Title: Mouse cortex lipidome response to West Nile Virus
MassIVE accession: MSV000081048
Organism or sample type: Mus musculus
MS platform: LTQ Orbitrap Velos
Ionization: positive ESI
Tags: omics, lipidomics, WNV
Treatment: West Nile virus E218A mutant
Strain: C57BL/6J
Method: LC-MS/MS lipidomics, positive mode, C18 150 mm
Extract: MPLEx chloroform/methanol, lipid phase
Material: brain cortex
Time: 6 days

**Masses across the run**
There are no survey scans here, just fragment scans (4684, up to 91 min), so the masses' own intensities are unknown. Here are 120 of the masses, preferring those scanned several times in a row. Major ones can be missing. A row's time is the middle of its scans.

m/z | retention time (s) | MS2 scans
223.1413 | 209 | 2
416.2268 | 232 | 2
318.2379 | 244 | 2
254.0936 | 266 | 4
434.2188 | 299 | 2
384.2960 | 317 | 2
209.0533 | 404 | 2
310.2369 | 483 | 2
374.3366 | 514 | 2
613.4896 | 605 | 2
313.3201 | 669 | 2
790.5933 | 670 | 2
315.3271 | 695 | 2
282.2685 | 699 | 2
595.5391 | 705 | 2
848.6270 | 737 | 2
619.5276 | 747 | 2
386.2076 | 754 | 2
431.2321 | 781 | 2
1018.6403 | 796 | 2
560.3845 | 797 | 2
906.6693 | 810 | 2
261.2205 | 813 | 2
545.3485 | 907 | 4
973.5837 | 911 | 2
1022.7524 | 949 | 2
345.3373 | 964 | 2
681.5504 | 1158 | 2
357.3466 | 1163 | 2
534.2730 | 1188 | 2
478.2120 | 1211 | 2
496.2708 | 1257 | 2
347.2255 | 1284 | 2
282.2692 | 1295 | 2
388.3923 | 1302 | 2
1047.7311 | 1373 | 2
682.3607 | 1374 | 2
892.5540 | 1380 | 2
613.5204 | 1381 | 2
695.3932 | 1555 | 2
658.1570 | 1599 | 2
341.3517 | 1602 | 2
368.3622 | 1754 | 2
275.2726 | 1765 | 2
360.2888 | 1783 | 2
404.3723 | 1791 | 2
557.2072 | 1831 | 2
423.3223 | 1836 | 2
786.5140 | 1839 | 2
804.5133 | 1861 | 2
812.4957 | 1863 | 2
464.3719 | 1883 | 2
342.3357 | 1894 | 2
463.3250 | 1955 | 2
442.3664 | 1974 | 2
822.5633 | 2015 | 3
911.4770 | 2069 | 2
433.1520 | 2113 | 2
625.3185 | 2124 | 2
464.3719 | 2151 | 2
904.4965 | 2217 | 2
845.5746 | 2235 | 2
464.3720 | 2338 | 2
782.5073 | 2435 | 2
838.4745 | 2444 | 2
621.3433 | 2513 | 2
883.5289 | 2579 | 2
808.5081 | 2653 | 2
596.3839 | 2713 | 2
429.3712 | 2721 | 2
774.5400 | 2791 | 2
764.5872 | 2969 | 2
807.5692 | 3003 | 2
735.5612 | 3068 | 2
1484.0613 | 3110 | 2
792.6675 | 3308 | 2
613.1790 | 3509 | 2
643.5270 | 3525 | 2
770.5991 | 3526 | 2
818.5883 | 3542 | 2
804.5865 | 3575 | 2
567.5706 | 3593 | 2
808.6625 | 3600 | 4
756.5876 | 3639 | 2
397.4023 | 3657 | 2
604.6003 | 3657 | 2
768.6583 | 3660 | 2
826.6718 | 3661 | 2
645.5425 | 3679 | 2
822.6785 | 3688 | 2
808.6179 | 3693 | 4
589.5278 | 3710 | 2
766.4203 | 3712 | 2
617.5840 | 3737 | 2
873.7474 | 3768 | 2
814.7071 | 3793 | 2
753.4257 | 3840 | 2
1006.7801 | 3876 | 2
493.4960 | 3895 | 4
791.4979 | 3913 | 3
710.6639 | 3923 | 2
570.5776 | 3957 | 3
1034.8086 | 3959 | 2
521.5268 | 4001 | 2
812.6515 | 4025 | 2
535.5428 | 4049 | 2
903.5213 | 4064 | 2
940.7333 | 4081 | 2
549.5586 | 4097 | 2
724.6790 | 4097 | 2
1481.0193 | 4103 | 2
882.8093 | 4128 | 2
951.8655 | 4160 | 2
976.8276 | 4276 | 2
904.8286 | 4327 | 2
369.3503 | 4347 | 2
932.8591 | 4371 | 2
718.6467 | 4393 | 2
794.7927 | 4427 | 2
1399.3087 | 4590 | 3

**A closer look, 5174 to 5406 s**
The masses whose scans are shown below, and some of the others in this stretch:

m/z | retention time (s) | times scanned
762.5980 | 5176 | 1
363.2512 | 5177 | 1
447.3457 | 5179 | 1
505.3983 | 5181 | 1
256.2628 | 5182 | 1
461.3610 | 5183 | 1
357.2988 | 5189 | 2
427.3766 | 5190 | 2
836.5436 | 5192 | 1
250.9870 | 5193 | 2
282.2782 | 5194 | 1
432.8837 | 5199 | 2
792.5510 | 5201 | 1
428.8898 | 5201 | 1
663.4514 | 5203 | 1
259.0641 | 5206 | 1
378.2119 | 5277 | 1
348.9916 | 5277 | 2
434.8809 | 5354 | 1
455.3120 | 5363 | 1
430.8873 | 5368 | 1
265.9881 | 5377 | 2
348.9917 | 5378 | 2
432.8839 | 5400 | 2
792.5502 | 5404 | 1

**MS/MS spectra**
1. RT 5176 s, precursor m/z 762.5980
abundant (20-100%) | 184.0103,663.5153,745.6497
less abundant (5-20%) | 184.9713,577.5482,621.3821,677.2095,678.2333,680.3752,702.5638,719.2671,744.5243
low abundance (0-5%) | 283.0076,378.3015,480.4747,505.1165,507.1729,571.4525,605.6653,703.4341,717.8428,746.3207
Best ion formula, uncertain: C42H85NO8P+.

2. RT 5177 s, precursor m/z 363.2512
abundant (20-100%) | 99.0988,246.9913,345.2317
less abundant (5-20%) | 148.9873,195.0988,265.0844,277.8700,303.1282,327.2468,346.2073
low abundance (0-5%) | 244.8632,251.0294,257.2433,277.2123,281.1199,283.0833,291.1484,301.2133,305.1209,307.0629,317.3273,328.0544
Best ion formula, uncertain: C22H35O4+. This scan alone may not settle the call. Some main peaks are unassigned, so the spectrum may be mixed.

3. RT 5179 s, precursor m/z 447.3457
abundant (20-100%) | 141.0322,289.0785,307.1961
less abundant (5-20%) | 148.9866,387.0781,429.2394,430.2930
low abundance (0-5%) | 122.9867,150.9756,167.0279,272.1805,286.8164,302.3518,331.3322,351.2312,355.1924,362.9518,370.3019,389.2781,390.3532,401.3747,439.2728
Best ion formula, uncertain: C28H47O4+. This scan alone may not settle the call. Some main peaks are unassigned, so the spectrum may be mixed.

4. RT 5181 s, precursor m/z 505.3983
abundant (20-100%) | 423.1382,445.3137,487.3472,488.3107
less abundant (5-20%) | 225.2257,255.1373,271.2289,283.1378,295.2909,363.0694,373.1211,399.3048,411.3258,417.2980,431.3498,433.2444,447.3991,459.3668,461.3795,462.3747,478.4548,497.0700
Best ion formula, uncertain: C30H53N2O4+. This scan alone may not settle the call. Some main peaks are unassigned, so the spectrum may be mixed.

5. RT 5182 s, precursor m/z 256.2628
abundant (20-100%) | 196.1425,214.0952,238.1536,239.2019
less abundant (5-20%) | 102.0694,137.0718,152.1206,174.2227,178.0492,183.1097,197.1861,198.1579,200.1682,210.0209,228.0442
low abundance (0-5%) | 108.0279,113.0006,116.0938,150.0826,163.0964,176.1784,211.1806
Best ion formula, uncertain: C16H34NO+. Some main peaks are unassigned, so the spectrum may be mixed.

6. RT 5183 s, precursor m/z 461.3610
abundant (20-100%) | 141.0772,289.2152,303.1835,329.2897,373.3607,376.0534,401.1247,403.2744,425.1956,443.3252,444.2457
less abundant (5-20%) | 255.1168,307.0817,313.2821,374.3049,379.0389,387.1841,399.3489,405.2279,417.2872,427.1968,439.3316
Best ion formula, uncertain: C29H49O4+. Some main peaks are unassigned, so the spectrum may be mixed.

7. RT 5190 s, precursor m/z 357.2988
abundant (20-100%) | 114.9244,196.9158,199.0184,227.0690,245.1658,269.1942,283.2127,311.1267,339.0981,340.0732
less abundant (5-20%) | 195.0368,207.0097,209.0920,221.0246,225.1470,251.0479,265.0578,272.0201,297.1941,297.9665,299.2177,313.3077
Best ion formula, uncertain: C21H41O4+. This scan alone may not settle the call. Some main peaks are unassigned, so the spectrum may be mixed.

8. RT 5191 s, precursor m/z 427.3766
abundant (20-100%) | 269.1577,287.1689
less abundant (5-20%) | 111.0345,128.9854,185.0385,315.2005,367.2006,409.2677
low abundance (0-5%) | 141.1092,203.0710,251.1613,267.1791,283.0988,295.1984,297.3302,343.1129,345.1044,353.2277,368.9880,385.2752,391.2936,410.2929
The ion is C26H51O4+. This scan alone may not settle the call. Some main peaks are unassigned, so the spectrum may be mixed.

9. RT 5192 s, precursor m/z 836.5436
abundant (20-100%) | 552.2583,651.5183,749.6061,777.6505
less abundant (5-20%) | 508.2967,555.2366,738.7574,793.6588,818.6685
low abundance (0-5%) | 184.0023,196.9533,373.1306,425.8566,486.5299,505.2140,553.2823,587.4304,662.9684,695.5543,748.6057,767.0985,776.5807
Best ion formula, uncertain: C46H79NO10P+. Estimated probability 0.70. Likely class: Glycerophospholipids. This scan alone may not settle the call.
Annotated peaks:
- 651.5183 C39H71O7+ (C7H8NO3P lost)
- 555.2366 C27H40O10P+

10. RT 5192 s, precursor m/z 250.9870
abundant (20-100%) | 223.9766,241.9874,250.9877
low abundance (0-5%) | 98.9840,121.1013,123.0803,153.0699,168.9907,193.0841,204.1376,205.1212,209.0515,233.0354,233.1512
Reads as inorganic or metal-containing ion. Estimated probability 0.80.

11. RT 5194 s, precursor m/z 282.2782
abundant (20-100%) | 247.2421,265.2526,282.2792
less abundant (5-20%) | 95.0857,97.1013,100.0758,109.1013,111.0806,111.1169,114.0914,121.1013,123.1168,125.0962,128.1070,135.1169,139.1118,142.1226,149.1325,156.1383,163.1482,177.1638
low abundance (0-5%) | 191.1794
A weak lead: FA 18:1 amide, C18H35NO, [M+H]+. Estimated probability 0.50.
Annotated peaks:
- 282.2792 C18H36NO+ precursor
- 265.2526 C18H33O+ (NH3 lost)
- 247.2421 C18H31+ (H2O + NH3 lost)
- 156.1383 C9H18NO+ (C9H18 lost)
- 149.1325 C11H17+
- 142.1226 C8H16NO+ (C10H20 lost)
- 139.1118 C9H15O+ (C9H21N lost)
- 135.1169 C10H15+
- 128.1070 C7H14NO+ (C11H22 lost)
- 125.0962 C8H13O+ (C10H23N lost)
- 123.1168 C9H15+ (C9H21NO lost)
- 121.1013 C9H13+
- 114.0914 C6H12NO+ (C12H24 lost)
- 111.1169 C8H15+ (C10H21NO lost)
- 111.0806 C7H11O+ (C11H25N lost)
- 109.1013 C8H13+ (C10H23NO lost)
- 100.0758 C5H10NO+ (C13H26 lost)
- 97.1013 C7H13+ (C11H23NO lost)
- 95.0857 C7H11+ (C11H25NO lost)

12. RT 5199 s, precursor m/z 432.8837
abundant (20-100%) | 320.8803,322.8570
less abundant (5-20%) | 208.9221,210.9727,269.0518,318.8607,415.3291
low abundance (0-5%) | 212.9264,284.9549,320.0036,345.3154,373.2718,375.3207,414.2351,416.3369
Reads as inorganic or metal-containing ion. This scan alone may not settle the call. Estimated probability 0.78.

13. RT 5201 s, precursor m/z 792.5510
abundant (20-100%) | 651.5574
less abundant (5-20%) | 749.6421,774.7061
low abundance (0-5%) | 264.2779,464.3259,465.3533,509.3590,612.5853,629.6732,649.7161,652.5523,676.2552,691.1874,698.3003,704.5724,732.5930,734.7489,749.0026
The ion is C45H79NO8P+. This scan alone may not settle the call.

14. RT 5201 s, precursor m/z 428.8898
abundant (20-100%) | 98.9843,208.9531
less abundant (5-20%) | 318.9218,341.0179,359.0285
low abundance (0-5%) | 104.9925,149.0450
The ion is C9H16Cl6O4P+.

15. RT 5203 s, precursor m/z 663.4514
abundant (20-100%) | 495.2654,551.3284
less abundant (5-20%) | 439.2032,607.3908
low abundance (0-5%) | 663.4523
Likely Tris(2,4-di-tert-butylphenyl)phosphate, CC(C)(C)c1ccc(OP(=O)(Oc2ccc(C(C)(C)C)cc2C(C)(C)C)Oc2ccc(C(C)(C)C)cc2C(C)(C)C)c(C(C)(C)C)c1 (C42H63O4P, [M+H]+). Estimated probability 0.80.
Ranked candidates for C42H63O4P [M+H]+:
- Tris(2,4-di-tert-butylphenyl)phosphate, CC(C)(C)c1ccc(OP(=O)(Oc2ccc(C(C)(C)C)cc2C(C)(C)C)Oc2ccc(C(C)(C)C)cc2C(C)(C)C)c(C(C)(C)C)c1 (80%)
- tris(3,5-ditert-butylphenyl) phosphate, CC(C)(C)c1cc(OP(=O)(Oc2cc(C(C)(C)C)cc(C(C)(C)C)c2)Oc2cc(C(C)(C)C)cc(C(C)(C)C)c2)cc(C(C)(C)C)c1 (4%)
- not listed (16%)
Annotated peaks:
- 663.4523 C42H64O4P+ precursor
- 607.3908 C38H56O4P+ (C4H8 lost)
- 551.3284 C34H48O4P+ (C8H16 lost)
- 495.2654 C30H40O4P+ (C12H24 lost)
- 439.2032 C26H32O4P+

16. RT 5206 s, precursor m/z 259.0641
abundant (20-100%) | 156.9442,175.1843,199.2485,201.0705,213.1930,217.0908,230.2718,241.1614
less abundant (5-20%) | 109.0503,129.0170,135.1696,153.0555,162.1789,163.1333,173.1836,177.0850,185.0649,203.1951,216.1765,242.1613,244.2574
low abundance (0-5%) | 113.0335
Precursor loses C2H2O3 to 185.0649.

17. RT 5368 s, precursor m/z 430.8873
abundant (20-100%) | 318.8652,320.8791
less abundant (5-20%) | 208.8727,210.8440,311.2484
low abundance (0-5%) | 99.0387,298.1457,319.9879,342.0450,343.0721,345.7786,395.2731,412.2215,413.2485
Reads as inorganic or metal-containing ion. This scan alone may not settle the call. Estimated probability 0.78.

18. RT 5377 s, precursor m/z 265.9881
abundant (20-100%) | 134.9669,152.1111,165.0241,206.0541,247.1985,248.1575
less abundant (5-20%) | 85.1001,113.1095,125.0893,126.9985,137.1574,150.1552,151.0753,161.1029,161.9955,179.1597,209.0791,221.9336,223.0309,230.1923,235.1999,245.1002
Reads as inorganic or metal-containing ion. This scan alone may not settle the call. Estimated probability 0.78.

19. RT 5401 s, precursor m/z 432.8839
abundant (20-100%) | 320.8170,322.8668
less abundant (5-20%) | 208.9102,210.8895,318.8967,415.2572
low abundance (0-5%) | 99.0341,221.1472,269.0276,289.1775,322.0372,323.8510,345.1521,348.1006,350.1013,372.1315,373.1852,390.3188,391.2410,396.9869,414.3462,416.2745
Reads as inorganic or metal-containing ion. This scan alone may not settle the call. Estimated probability 0.78.

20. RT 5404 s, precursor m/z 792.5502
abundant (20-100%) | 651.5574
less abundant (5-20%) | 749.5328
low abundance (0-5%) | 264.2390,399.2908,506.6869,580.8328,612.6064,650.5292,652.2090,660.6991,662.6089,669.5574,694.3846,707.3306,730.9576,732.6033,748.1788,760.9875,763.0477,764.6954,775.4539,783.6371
Best ion formula, uncertain: C45H79NO8P+. This scan alone may not settle the call.

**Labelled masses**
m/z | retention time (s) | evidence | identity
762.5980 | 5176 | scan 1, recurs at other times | tentatively C42H85NO8P+ (perhaps background, or a peak's tail)
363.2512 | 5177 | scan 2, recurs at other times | tentatively C22H35O4+ (the spectrum may be mixed) (perhaps background, or a peak's tail)
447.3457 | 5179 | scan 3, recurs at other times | tentatively C28H47O4+ (the spectrum may be mixed) (perhaps background, or a peak's tail)
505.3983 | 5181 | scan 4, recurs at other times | tentatively C30H53N2O4+ (the spectrum may be mixed) (perhaps background, or a peak's tail)
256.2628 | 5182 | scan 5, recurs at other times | tentatively C16H34NO+ (the spectrum may be mixed) (perhaps background, or a peak's tail)
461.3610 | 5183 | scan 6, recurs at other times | tentatively C29H49O4+ (the spectrum may be mixed) (perhaps background, or a peak's tail)
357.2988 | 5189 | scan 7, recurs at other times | tentatively C21H41O4+ (the spectrum may be mixed) (perhaps background, or a peak's tail)
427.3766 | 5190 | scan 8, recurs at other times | probably C26H51O4+ (the spectrum may be mixed) (perhaps background, or a peak's tail)
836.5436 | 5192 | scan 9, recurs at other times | tentatively C46H79NO10P+ (perhaps background, or a peak's tail)
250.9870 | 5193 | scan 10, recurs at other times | probably an inorganic or metal-containing ion (perhaps background, or a peak's tail)
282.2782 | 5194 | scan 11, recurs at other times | tentatively FA 18:1 amide, C18H35NO [M+H]+, usually a lab contaminant (perhaps background, or a peak's tail)
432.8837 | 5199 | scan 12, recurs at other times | probably an inorganic or metal-containing ion (perhaps background, or a peak's tail)
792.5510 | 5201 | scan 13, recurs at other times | probably C45H79NO8P+ (perhaps background, or a peak's tail)
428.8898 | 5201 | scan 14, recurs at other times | probably C9H16Cl6O4P+ (perhaps background, or a peak's tail)
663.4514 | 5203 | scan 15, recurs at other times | likely Tris(2,4-di-tert-butylphenyl)phosphate, C42H63O4P [M+H]+, usually a lab contaminant (perhaps background, or a peak's tail)
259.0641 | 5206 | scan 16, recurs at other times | not assigned (perhaps background, or a peak's tail)
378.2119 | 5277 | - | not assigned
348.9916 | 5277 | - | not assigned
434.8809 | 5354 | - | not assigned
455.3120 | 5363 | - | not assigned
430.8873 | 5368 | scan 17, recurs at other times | probably an inorganic or metal-containing ion (perhaps background, or a peak's tail)
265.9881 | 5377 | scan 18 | probably an inorganic or metal-containing ion
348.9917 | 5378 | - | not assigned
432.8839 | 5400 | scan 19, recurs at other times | probably an inorganic or metal-containing ion (perhaps background, or a peak's tail)
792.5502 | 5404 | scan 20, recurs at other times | tentatively C45H79NO8P+ (perhaps background, or a peak's tail)